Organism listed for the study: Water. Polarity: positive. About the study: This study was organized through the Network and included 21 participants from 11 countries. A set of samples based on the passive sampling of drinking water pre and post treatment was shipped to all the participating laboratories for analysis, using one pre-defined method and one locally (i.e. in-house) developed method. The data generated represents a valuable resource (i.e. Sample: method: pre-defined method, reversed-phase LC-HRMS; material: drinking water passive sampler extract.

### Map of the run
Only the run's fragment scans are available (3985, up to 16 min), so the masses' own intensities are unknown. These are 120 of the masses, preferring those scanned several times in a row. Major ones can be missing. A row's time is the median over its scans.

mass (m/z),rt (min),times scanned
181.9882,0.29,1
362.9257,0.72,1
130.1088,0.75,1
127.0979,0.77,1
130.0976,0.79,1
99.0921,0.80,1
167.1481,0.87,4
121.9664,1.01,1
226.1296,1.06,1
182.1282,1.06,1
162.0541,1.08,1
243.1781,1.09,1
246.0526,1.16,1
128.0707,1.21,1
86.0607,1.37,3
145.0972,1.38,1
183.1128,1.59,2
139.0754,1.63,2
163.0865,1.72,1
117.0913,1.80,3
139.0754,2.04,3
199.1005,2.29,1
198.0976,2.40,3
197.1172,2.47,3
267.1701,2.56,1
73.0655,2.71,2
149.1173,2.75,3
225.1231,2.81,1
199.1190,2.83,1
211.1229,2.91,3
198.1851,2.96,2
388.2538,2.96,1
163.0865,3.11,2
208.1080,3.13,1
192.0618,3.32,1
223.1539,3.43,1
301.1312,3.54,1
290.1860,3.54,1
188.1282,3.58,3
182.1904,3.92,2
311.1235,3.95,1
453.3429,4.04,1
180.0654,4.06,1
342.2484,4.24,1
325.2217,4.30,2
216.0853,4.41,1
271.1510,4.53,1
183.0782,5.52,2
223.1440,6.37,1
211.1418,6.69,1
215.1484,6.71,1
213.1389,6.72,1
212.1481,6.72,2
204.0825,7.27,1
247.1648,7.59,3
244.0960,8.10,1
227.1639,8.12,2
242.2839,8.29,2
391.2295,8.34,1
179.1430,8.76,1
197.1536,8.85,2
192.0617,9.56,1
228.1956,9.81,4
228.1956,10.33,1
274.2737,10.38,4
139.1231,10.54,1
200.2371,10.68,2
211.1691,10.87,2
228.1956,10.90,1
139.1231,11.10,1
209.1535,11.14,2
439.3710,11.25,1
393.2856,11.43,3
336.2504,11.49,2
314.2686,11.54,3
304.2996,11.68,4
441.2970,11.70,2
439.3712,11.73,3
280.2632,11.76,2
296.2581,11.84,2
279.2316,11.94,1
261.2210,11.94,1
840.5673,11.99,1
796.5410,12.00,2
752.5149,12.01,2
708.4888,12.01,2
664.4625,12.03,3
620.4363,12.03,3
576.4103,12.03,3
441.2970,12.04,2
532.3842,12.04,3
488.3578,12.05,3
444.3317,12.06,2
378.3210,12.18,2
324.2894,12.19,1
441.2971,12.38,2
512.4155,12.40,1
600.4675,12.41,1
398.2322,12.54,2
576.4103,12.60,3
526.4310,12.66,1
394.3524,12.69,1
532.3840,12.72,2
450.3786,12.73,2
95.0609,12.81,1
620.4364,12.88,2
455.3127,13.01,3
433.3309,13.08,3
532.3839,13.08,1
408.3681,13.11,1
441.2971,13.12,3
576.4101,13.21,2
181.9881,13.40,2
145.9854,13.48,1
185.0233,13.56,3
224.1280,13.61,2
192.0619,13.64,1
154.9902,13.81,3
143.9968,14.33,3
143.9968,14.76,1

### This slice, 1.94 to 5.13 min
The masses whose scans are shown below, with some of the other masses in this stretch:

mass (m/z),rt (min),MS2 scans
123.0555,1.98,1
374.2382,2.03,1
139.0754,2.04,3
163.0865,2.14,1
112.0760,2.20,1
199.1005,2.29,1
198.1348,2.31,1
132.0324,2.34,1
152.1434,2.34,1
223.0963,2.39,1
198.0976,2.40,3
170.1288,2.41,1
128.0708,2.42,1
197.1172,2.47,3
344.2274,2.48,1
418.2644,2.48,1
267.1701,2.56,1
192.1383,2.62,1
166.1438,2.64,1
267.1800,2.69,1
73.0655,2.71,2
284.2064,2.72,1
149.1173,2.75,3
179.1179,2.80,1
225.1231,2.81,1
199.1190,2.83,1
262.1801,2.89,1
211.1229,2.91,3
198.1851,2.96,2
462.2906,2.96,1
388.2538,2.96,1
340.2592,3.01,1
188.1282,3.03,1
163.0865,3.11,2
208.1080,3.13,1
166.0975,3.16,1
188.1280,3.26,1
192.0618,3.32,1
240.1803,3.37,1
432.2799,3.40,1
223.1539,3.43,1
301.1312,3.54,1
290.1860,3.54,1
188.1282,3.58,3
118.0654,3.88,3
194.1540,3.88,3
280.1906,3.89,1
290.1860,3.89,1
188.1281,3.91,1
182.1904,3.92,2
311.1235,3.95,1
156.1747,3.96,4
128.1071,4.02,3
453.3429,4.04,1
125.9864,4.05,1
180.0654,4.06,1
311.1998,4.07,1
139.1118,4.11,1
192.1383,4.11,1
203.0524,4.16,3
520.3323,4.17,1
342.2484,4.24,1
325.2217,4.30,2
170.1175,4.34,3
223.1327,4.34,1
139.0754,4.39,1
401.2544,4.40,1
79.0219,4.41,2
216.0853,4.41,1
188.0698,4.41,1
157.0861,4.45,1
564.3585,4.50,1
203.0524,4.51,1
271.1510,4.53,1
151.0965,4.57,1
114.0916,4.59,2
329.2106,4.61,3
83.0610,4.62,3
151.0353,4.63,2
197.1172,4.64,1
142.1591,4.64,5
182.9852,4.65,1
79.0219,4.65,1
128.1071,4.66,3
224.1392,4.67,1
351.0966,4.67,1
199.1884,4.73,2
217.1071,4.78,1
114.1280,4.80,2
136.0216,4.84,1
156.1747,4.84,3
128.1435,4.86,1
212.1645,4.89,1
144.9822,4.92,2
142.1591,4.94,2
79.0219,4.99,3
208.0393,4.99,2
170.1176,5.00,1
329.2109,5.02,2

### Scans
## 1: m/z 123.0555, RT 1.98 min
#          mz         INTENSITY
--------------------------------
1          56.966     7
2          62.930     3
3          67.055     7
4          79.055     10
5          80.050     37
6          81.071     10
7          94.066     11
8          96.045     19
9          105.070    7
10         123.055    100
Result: [M+H]+ of C6H6N2O; probably Nicotinamide, NC(=O)c1cccnc1 or a near isomer.
Structure candidates for C6H6N2O [M+H]+, most likely first: Nicotinamide, NC(=O)c1cccnc1, p=45%; something else, p=55%
Peak assignments: m/z 123.055 precursor; m/z 96.045 C5H6NO+ loss of HCN; m/z 80.050 C5H6N+ loss of HNCO; m/z 67.055 C5H7+ loss of CN2O

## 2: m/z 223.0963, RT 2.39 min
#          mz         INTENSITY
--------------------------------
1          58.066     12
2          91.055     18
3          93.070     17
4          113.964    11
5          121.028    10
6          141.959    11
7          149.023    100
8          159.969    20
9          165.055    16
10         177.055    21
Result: Likely formula C12H14O4 ([M+H]+, ion C12H15O4+).
Structure candidates for C12H14O4 [M+H]+, most likely first: Diethyl phthalate, CCOC(=O)c1ccccc1C(=O)OCC, p=26%; Monobutyl phthalate, CCCCOC(=O)c1ccccc1C(=O)O, p=8%; something else, p=66%
Peak assignments: m/z 177.055 C10H9O3+ loss of C2H6O; m/z 165.055 C9H9O3+ loss of C3H6O; m/z 149.023 C8H5O3+ loss of C4H10O; m/z 121.028 C7H5O2+; m/z 93.070 C7H9+; m/z 91.055 C7H7+

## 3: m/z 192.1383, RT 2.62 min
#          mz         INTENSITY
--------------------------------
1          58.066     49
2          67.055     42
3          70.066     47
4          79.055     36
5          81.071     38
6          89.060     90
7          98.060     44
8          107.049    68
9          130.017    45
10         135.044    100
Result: Tentative composition C12H18NO+. This spectrum alone may not be enough to confirm it.
Peak assignments: m/z 107.049 C7H7O+ loss of C5H11N; m/z 98.060 C5H8NO+ loss of C7H10; m/z 81.071 C6H9+; m/z 79.055 C6H7+; m/z 70.066 C4H8N+; m/z 67.055 C5H7+; m/z 58.066 C3H8N+

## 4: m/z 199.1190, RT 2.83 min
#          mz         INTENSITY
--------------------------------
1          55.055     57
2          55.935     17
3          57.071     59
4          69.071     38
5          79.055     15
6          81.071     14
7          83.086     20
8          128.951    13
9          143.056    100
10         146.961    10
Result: Likely formula C8H14N4O2 ([M+H]+, ion C8H15N4O2+).
Peak assignments: m/z 143.056 C4H7N4O2+ loss of C4H8; m/z 83.086 C6H11+; m/z 81.071 C6H9+; m/z 79.055 C6H7+; m/z 69.071 C5H9+; m/z 57.071 C4H9+; m/z 55.055 C4H7+

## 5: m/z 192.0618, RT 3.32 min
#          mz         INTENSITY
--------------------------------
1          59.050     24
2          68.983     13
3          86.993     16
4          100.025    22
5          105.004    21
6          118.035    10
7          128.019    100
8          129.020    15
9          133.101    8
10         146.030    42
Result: No confident formula. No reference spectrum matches.

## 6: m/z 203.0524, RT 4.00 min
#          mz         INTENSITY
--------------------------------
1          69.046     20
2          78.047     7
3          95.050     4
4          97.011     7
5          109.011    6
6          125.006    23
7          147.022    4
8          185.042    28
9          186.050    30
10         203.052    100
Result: Tentatively Diphenylsulfoxide, [O-][S+](c1ccccc1)c1ccccc1 (C12H10OS, [M+H]+).
Structure candidates for C12H10OS [M+H]+, most likely first: Diphenylsulfoxide, [O-][S+](c1ccccc1)c1ccccc1, p=58%; something else, p=42%
Peak assignments: m/z 203.052 precursor; m/z 186.050 C12H10S+•; m/z 185.042 C12H9S+ loss of H2O; m/z 125.006 C6H5OS+ loss of C6H6; m/z 109.011 C6H5S+ loss of C6H6O; m/z 97.011 C5H5S+; m/z 95.050 C6H7O+; m/z 78.047 C6H6+•

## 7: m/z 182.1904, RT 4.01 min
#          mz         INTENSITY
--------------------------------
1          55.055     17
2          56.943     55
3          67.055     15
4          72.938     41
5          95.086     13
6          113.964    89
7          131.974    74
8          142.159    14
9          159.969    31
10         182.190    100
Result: Ion formula C12H24N+; adduct and structure open. A better scan would help confirm this. Some main peaks are unassigned, so the spectrum may be mixed.

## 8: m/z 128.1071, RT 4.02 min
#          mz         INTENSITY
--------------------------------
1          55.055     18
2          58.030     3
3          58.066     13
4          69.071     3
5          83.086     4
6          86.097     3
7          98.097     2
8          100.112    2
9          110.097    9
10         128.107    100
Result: Likely formula C7H13NO ([M+H]+, ion C7H14NO+).
Structure candidates for C7H13NO [M+H]+, most likely first: azepane-1-carbaldehyde, O=CN1CCCCCC1, p=7%; azocan-2-one, O=C1CCCCCCN1, p=3%; something else, p=90%
Peak assignments: m/z 128.107 precursor; m/z 110.097 C7H12N+ loss of H2O; m/z 100.112 C6H14N+ loss of CO; m/z 98.097 C6H12N+ loss of CH2O; m/z 86.097 C5H12N+ loss of C2H2O; m/z 83.086 C6H11+ loss of CH3NO; m/z 69.071 C5H9+ loss of C2H5NO; m/z 58.066 C3H8N+ loss of C4H6O; m/z 58.030 C2H4NO+ loss of C5H10; m/z 55.055 C4H7+ loss of C3H7NO

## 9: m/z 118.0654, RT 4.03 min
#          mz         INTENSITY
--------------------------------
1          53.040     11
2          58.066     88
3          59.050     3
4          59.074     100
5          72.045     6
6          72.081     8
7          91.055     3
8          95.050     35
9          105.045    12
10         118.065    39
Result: Ion formula C8H8N+; adduct and structure open.

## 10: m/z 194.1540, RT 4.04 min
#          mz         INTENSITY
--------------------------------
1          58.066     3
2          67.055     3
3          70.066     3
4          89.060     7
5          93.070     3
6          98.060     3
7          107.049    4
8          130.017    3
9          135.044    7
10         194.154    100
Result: Tentative composition C12H20NO+. This spectrum alone may not be enough to confirm it.
Structure candidates for C12H19NO [M+H]+, most likely first: 1-azatricyclo[7.3.1.05,13]tridecan-2-one, O=C1CCC2CCCC3CCCN1C32, p=12%; something else, p=88%
Peak assignments: m/z 194.154 precursor; m/z 107.049 C7H7O+ loss of C5H13N; m/z 98.060 C5H8NO+ loss of C7H12; m/z 93.070 C7H9+; m/z 70.066 C4H8N+; m/z 67.055 C5H7+; m/z 58.066 C3H8N+

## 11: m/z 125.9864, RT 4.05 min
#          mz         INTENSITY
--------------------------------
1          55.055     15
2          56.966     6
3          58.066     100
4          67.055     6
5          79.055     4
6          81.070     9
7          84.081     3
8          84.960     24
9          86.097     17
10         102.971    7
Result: No confident formula. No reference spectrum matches.

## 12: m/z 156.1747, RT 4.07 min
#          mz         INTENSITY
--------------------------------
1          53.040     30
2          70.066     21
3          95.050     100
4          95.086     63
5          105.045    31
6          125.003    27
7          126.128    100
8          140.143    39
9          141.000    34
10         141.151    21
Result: Tentative composition C10H22N+. Some main peaks are unassigned, so the spectrum may be mixed.

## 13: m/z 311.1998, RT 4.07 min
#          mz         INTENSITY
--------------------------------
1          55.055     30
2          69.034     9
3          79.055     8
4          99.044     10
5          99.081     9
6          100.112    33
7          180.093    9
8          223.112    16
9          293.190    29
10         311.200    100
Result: Neutral losses: H2O to 293.190. By mass alone: 100.112 C6H14N+, 99.044 C5H7O2+. No confident formula. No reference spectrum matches.

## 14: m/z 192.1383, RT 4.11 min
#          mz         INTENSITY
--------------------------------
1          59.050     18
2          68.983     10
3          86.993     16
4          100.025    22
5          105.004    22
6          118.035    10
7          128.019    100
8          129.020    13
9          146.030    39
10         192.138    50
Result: Tentative composition C12H18NO+. This spectrum alone may not be enough to confirm it. Some main peaks are unassigned, so the spectrum may be mixed.

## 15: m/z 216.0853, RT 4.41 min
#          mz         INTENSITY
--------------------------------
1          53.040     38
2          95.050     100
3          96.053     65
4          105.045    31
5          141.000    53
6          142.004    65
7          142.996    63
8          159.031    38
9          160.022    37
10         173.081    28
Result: Neutral losses: HNCO to 173.081, C4H8 to 160.022. By mass alone: 105.045 C6H5N2+, 95.050 C6H7O+. No confident formula. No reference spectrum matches.

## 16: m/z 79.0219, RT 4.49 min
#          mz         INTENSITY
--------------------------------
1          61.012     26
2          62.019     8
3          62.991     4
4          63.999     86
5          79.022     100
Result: Tentative composition C2H7OS+.
Structure candidates for C2H6OS [M+H]+, most likely first: Dimethyl sulfoxide, C[S+](C)[O-], p=31%; 2-Mercaptoethanol, OCCS, p=4%; something else, p=65%
Peak assignments: m/z 79.022 precursor; m/z 62.991 CH3OS+ loss of CH4; m/z 61.012 C2H5S+ loss of H2O

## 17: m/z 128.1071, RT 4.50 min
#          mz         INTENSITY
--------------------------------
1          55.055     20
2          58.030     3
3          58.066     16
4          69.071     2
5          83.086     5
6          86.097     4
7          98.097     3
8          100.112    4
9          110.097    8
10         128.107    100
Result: Likely formula C7H13NO ([M+H]+, ion C7H14NO+).
Structure candidates for C7H13NO [M+H]+, most likely first: azepane-1-carbaldehyde, O=CN1CCCCCC1, p=7%; azocan-2-one, O=C1CCCCCCN1, p=3%; something else, p=90%
Peak assignments: m/z 128.107 precursor; m/z 110.097 C7H12N+ loss of H2O; m/z 100.112 C6H14N+ loss of CO; m/z 98.097 C6H12N+ loss of CH2O; m/z 86.097 C5H12N+ loss of C2H2O; m/z 83.086 C6H11+ loss of CH3NO; m/z 69.071 C5H9+ loss of C2H5NO; m/z 58.066 C3H8N+ loss of C4H6O; m/z 58.030 C2H4NO+ loss of C5H10; m/z 55.055 C4H7+ loss of C3H7NO

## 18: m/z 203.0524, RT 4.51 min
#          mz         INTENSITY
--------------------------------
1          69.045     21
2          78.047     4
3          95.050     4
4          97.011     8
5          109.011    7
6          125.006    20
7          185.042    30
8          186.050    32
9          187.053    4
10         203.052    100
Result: Tentatively Diphenylsulfoxide, [O-][S+](c1ccccc1)c1ccccc1 (C12H10OS, [M+H]+).
Structure candidates for C12H10OS [M+H]+, most likely first: Diphenylsulfoxide, [O-][S+](c1ccccc1)c1ccccc1, p=58%; something else, p=42%
Peak assignments: m/z 203.052 precursor; m/z 186.050 C12H10S+•; m/z 185.042 C12H9S+ loss of H2O; m/z 125.006 C6H5OS+ loss of C6H6; m/z 109.011 C6H5S+ loss of C6H6O; m/z 97.011 C5H5S+; m/z 95.050 C6H7O+; m/z 78.047 C6H6+•

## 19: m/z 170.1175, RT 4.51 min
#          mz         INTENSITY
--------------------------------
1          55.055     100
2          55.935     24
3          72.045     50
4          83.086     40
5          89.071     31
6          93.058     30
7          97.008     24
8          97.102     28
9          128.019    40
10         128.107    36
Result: Likely formula C9H15NO2 ([M+H]+, ion C9H16NO2+).
Peak assignments: m/z 128.107 C7H14NO+ loss of C2H2O; m/z 97.102 C7H13+ loss of C2H3NO2; m/z 93.058 C6H7N+•; m/z 83.086 C6H11+ loss of C3H5NO2; m/z 72.045 C3H6NO+ loss of C6H10O; m/z 55.055 C4H7+

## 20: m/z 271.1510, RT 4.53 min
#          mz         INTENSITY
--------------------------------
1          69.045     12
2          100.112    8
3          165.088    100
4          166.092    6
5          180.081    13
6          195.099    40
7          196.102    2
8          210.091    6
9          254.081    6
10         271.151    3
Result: No confident formula. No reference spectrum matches.

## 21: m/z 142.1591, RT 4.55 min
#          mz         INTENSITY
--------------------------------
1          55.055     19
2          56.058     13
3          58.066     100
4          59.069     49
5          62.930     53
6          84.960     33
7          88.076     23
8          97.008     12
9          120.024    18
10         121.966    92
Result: Ion formula C9H20N+; adduct and structure open. A better scan would help confirm this. Some main peaks are unassigned, so the spectrum may be mixed.

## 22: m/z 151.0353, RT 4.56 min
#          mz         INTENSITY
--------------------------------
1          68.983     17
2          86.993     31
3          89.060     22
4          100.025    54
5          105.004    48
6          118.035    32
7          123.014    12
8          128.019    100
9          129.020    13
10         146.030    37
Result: Likely magnesium adduct ion: MgC5H7N2O2+.

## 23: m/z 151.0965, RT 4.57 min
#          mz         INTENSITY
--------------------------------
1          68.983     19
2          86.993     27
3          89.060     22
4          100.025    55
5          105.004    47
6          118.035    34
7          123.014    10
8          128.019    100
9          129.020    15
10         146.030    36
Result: Tentative composition C6H15O4+. Some main peaks are unassigned, so the spectrum may be mixed.

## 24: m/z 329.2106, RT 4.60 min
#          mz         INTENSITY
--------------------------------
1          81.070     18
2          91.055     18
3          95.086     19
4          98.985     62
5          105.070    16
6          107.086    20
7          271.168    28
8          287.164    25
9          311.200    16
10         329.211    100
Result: Likely formula C21H28O3 ([M+H]+, ion C21H29O3+).
Structure candidates for C21H28O3 [M+H]+, most likely first: CCCCCc1cc(O)c2c(c1)OC(C)(C)C1=C2CC(C)CC1=O, p=11%; CCCCCc1cc(O)c2c(c1)OC(C)(C)C1=C2C(=O)C(C)CC1, p=5%; something else, p=84%
Peak assignments: m/z 329.211 precursor; m/z 311.200 C21H27O2+ loss of H2O; m/z 287.164 C18H23O3+ loss of C3H6; m/z 107.086 C8H11+; m/z 105.070 C8H9+; m/z 95.086 C7H11+; m/z 91.055 C7H7+; m/z 81.070 C6H9+

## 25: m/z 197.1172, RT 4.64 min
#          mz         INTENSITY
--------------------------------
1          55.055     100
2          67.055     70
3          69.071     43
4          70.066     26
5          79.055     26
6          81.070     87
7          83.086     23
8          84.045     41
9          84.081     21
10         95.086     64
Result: By mass alone: 95.086 C7H11+, 83.086 C6H11+, 81.070 C6H9+. No confident formula. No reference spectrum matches.

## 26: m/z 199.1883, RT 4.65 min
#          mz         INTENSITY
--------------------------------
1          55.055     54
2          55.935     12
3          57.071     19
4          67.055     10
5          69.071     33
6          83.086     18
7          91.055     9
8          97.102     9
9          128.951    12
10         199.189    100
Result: Ion formula C12H24NO+; adduct and structure open. What was isolated is the M+1 isotope of that ion.

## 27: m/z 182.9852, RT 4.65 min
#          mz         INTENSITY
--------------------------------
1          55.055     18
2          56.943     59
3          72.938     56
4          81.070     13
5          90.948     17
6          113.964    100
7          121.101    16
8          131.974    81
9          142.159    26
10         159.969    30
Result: No confident formula. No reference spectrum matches.

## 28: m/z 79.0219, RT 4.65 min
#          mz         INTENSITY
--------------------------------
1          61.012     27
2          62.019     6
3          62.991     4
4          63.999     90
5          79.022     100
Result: Tentative composition C2H7OS+.
Structure candidates for C2H6OS [M+H]+, most likely first: Dimethyl sulfoxide, C[S+](C)[O-], p=31%; 2-Mercaptoethanol, OCCS, p=4%; something else, p=65%
Peak assignments: m/z 79.022 precursor; m/z 62.991 CH3OS+ loss of CH4; m/z 61.012 C2H5S+ loss of H2O

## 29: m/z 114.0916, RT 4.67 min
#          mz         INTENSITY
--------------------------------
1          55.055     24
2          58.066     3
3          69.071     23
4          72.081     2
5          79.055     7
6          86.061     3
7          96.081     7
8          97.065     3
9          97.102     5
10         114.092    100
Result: Tentatively Caprolactam, OC1=NCCCCC1 (C6H11NO, [M+H]+).
Structure candidates for C6H11NO [M+H]+, most likely first: Caprolactam, OC1=NCCCCC1, p=53%; Cyclohexanone oxime, ON=C1CCCCC1, p=7%; something else, p=40%
Peak assignments: m/z 114.092 precursor; m/z 97.065 C6H9O+ loss of NH3; m/z 96.081 C6H10N+ loss of H2O; m/z 86.061 C4H8NO+ loss of C2H4; m/z 79.055 C6H7+ loss of H2O + NH3; m/z 72.081 C4H10N+ loss of C2H2O; m/z 69.071 C5H9+ loss of CH3NO; m/z 58.066 C3H8N+ loss of C3H4O; m/z 55.055 C4H7+ loss of C2H5NO

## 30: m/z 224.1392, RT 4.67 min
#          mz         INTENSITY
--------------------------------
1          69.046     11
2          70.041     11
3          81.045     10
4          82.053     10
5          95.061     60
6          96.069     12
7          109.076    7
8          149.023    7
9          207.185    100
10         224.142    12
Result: By mass alone: 109.076 C6H9N2+, 95.061 C5H7N2+, 81.045 C4H5N2+. No confident formula. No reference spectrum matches.

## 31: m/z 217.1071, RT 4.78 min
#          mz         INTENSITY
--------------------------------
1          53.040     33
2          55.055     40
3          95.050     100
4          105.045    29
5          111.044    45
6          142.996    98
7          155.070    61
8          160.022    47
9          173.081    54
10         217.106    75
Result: [M+H]+ of C10H16O5; a weak lead is Lactone G (AA-DEG), O=C1CCCCC(=O)OCCOCCO1 or something close to it.
Structure candidates for C10H16O5 [M+H]+, most likely first: Lactone G (AA-DEG), O=C1CCCCC(=O)OCCOCCO1, p=29%; something else, p=71%
Peak assignments: m/z 217.106 precursor; m/z 173.081 C8H13O4+ loss of C2H4O; m/z 155.070 C8H11O3+ loss of C2H6O2; m/z 111.044 C6H7O2+; m/z 95.050 C6H7O+; m/z 55.055 C4H7+; m/z 53.040 C4H5+

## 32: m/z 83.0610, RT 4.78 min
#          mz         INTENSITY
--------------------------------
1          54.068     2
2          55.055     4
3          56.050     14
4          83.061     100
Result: Tentative composition C4H7N2+.
Structure candidates for C4H6N2 [M+H]+, most likely first: Fomepizole, Cc1cn[nH]c1, p=7%; 1-Methylimidazole, Cn1ccnc1, p=6%; 4-methylimidazole, Cc1cnc[nH]1, p=5%; something else, p=82%
Peak assignments: m/z 83.061 precursor; m/z 56.050 C3H6N+ loss of HCN

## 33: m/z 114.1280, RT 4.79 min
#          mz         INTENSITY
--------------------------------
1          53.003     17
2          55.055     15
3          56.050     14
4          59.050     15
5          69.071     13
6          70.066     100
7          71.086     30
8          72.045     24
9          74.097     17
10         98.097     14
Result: Tentative composition C7H16N+.
Peak assignments: m/z 98.097 C6H12N+ loss of CH4; m/z 74.097 C4H12N+ loss of C3H4; m/z 71.086 C5H11+ loss of C2H5N; m/z 70.066 C4H8N+ loss of C3H8; m/z 69.071 C5H9+ loss of C2H7N; m/z 56.050 C3H6N+ loss of C4H10; m/z 55.055 C4H7+ loss of C3H9N

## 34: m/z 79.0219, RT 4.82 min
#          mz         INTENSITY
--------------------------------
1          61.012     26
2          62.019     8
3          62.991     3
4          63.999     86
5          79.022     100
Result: Tentative composition C2H7OS+.
Structure candidates for C2H6OS [M+H]+, most likely first: Dimethyl sulfoxide, C[S+](C)[O-], p=31%; 2-Mercaptoethanol, OCCS, p=4%; something else, p=65%
Peak assignments: m/z 79.022 precursor; m/z 61.012 C2H5S+ loss of H2O

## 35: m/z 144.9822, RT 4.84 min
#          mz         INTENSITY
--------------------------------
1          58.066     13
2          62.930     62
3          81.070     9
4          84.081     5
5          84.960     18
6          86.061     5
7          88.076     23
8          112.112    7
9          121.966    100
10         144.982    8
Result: Likely iron adduct ion: FeC3H7NO2+.

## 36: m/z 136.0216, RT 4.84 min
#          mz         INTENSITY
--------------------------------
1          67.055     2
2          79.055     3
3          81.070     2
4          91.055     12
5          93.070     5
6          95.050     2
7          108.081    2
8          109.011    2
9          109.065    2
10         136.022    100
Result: Tentative composition C7H6NS+.

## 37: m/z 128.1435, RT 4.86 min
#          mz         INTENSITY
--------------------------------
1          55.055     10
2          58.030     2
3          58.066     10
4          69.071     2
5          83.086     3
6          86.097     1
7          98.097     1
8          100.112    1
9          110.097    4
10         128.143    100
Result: Likely formula C8H17N ([M+H]+, ion C8H18N+).
Structure candidates for C8H17N [M+H]+, most likely first: N-ethylhex-2-en-1-amine, CCCC=CCNCC, p=21%; N-Ethyl-hexahydro-1H-azepine, CCN1CCCCCC1, p=5%; N-Ethylcyclohexylamine, CCNC1CCCCC1, p=3%; something else, p=71%
Peak assignments: m/z 128.143 precursor; m/z 100.112 C6H14N+ loss of C2H4; m/z 98.097 C6H12N+ loss of C2H6; m/z 86.097 C5H12N+ loss of C3H6; m/z 83.086 C6H11+ loss of C2H7N; m/z 69.071 C5H9+ loss of C3H9N; m/z 58.066 C3H8N+ loss of C5H10; m/z 55.055 C4H7+ loss of C4H11N

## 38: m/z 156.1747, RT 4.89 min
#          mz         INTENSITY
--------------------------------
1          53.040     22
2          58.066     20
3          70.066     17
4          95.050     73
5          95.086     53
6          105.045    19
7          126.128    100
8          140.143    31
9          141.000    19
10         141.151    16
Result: Tentative composition C10H22N+.
Peak assignments: m/z 53.040 C4H5+

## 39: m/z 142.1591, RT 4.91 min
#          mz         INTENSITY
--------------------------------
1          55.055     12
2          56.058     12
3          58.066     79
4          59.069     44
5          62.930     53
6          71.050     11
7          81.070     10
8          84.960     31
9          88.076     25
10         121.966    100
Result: Ion formula C9H20N+; adduct and structure open. A better scan would help confirm this. Some main peaks are unassigned, so the spectrum may be mixed.

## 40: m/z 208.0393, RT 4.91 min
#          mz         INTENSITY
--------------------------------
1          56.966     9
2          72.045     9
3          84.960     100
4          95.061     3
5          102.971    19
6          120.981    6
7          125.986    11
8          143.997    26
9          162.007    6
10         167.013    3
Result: Reads as inorganic or metal-containing ion.

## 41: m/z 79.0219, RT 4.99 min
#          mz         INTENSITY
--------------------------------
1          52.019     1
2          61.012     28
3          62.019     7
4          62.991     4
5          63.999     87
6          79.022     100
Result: Tentative composition C2H7OS+.
Structure candidates for C2H6OS [M+H]+, most likely first: Dimethyl sulfoxide, C[S+](C)[O-], p=31%; 2-Mercaptoethanol, OCCS, p=4%; something else, p=65%
Peak assignments: m/z 79.022 precursor; m/z 62.991 CH3OS+ loss of CH4; m/z 61.012 C2H5S+ loss of H2O

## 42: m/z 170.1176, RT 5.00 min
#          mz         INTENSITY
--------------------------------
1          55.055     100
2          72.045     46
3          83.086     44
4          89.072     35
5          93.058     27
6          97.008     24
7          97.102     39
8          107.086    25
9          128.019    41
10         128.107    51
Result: Likely formula C9H15NO2 ([M+H]+, ion C9H16NO2+).
Peak assignments: m/z 128.107 C7H14NO+ loss of C2H2O; m/z 107.086 C8H11+ loss of CH5NO2; m/z 97.102 C7H13+ loss of C2H3NO2; m/z 93.058 C6H7N+•; m/z 83.086 C6H11+ loss of C3H5NO2; m/z 72.045 C3H6NO+ loss of C6H10O; m/z 55.055 C4H7+

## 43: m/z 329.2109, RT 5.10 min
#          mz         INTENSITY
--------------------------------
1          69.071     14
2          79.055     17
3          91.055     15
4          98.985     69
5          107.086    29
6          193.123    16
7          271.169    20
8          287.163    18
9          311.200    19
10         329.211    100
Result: Likely formula C21H28O3 ([M+H]+, ion C21H29O3+). Class: Benzopyrans.
Structure candidates for C21H28O3 [M+H]+, most likely first: CCCCCc1cc(O)c2c(c1)OC(C)(C)C1=C2CC(C)CC1=O, p=11%; CCCCCc1cc(O)c2c(c1)OC(C)(C)C1=C2C(=O)C(C)CC1, p=5%; something else, p=84%
Peak assignments: m/z 329.211 precursor; m/z 271.169 C18H23O2+ loss of C3H6O; m/z 193.123 C12H17O2+; m/z 107.086 C8H11+; m/z 91.055 C7H7+; m/z 79.055 C6H7+; m/z 69.071 C5H9+

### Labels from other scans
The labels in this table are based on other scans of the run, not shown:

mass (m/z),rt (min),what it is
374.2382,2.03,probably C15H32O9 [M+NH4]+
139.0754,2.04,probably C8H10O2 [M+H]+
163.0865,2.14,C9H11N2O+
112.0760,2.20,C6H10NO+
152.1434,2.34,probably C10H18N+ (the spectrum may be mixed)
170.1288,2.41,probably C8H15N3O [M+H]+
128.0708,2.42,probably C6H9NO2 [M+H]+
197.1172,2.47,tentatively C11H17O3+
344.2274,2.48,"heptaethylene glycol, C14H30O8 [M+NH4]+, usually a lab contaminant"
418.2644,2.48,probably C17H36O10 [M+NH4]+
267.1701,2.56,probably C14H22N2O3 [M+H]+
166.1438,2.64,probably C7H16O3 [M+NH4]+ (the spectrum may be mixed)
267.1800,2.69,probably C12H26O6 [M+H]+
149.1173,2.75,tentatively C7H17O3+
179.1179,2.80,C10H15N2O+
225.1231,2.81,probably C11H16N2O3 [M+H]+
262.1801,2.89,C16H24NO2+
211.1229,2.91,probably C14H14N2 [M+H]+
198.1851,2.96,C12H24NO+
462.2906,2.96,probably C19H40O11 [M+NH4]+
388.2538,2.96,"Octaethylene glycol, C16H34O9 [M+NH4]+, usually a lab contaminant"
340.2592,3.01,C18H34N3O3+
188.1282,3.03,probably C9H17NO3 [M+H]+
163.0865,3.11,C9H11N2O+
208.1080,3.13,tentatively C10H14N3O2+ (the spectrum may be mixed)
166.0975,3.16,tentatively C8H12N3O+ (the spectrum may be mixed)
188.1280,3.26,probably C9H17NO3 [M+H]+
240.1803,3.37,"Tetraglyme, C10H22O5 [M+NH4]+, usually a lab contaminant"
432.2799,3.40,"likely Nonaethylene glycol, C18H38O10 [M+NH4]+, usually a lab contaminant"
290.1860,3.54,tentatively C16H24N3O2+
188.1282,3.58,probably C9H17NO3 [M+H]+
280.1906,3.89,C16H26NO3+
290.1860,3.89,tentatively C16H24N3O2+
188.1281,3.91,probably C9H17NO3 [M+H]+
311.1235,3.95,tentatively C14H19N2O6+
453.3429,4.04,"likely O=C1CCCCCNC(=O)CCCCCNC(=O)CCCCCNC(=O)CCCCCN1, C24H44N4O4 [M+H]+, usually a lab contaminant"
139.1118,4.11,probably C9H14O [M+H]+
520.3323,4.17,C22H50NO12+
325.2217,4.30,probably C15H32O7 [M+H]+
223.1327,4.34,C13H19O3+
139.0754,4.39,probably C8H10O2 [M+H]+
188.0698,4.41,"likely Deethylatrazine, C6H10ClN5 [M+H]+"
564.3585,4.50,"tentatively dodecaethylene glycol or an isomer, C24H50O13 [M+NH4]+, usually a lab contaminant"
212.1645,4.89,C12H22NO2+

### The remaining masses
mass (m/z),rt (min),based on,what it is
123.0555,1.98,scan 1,"likely Nicotinamide or an isomer, C6H6N2O [M+H]+"
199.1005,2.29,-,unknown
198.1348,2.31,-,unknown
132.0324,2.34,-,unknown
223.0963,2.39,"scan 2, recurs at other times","probably C12H14O4 [M+H]+ (perhaps background, or a peak's tail)"
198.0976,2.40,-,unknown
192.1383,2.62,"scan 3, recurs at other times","tentatively C12H18NO+ (perhaps background, or a peak's tail)"
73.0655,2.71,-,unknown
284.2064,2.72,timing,probably [M+NH4]+ of the molecule that gives 267.1800 (C12H26O6)
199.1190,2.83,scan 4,probably C8H14N4O2 [M+H]+
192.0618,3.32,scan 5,unknown
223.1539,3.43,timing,"probably [M+H]+ of the molecule that gives 240.1803 (Tetraglyme), usually a lab contaminant"
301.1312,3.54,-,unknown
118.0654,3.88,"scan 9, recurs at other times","probably C8H8N+ (perhaps background, or a peak's tail)"
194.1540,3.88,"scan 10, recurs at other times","tentatively C12H20NO+ (perhaps background, or a peak's tail)"
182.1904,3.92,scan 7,probably C12H24N+ (the spectrum may be mixed)
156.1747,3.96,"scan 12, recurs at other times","tentatively C10H22N+ (the spectrum may be mixed) (perhaps background, or a peak's tail)"
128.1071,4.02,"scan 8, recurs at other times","probably C7H13NO [M+H]+ (perhaps background, or a peak's tail)"
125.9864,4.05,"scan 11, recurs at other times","unknown (perhaps background, or a peak's tail)"
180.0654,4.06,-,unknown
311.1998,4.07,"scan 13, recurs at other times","unknown (perhaps background, or a peak's tail)"
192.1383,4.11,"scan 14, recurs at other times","tentatively C12H18NO+ (the spectrum may be mixed) (perhaps background, or a peak's tail)"
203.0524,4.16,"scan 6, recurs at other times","tentatively Diphenylsulfoxide, C12H10OS [M+H]+, usually a lab contaminant (perhaps background, or a peak's tail)"
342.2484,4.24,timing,probably [M+NH4]+ of the molecule that gives 325.2217 (C15H32O7)
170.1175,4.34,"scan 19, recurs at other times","probably C9H15NO2 [M+H]+ (perhaps background, or a peak's tail)"
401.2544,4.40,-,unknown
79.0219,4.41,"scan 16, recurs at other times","tentatively C2H7OS+ (perhaps background, or a peak's tail)"
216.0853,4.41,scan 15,unknown
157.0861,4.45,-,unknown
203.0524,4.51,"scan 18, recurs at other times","tentatively Diphenylsulfoxide, C12H10OS [M+H]+, usually a lab contaminant (perhaps background, or a peak's tail)"
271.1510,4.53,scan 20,unknown
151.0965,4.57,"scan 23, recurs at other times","tentatively C6H15O4+ (the spectrum may be mixed) (perhaps background, or a peak's tail)"
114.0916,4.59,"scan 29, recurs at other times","tentatively Caprolactam, C6H11NO [M+H]+, usually a lab contaminant (perhaps background, or a peak's tail)"
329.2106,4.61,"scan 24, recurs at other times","probably C21H28O3 [M+H]+ (perhaps background, or a peak's tail)"
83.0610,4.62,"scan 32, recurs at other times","tentatively C4H7N2+ (perhaps background, or a peak's tail)"
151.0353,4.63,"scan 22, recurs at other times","probably a magnesium adduct ion (perhaps background, or a peak's tail)"
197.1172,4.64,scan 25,unknown
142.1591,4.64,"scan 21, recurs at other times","probably C9H20N+ (the spectrum may be mixed) (perhaps background, or a peak's tail)"
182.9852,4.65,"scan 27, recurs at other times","unknown (perhaps background, or a peak's tail)"
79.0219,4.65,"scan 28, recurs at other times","tentatively C2H7OS+ (perhaps background, or a peak's tail)"
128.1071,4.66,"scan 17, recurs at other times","probably C7H13NO [M+H]+ (perhaps background, or a peak's tail)"
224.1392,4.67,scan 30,unknown
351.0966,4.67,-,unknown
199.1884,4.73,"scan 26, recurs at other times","perhaps an isotope peak of C12H24NO+ (perhaps background, or a peak's tail)"
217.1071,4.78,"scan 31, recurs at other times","tentatively Lactone G (AA-DEG) or an isomer, C10H16O5 [M+H]+, usually a lab contaminant (perhaps background, or a peak's tail)"
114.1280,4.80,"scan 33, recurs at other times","tentatively C7H16N+ (perhaps background, or a peak's tail)"
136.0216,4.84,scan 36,tentatively C7H6NS+
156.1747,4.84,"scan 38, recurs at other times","tentatively C10H22N+ (perhaps background, or a peak's tail)"
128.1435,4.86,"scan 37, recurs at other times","probably C8H17N [M+H]+ (perhaps background, or a peak's tail)"
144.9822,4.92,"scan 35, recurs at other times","probably an iron adduct ion (perhaps background, or a peak's tail)"
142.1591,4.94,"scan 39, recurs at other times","probably C9H20N+ (the spectrum may be mixed) (perhaps background, or a peak's tail)"
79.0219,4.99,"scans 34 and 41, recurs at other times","tentatively C2H7OS+ (perhaps background, or a peak's tail)"
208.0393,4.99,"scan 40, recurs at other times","probably an inorganic or metal-containing ion (perhaps background, or a peak's tail)"
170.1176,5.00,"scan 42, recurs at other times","probably C9H15NO2 [M+H]+ (perhaps background, or a peak's tail)"
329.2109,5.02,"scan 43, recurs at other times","probably C21H28O3 [M+H]+ (perhaps background, or a peak's tail)"

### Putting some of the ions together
- At 2.69 min, 2 masses probably come from one molecule, C12H26O6: 267.1800 [M+H]+ and 284.2064 [M+NH4]+.
- At 3.37 min, 2 masses probably come from one molecule, Tetraglyme (C10H22O5), usually a lab contaminant: 240.1803 [M+NH4]+ and 223.1539 [M+H]+.
- At 4.30 min, 2 masses probably come from one molecule, C15H32O7: 325.2217 [M+H]+ and 342.2484 [M+NH4]+.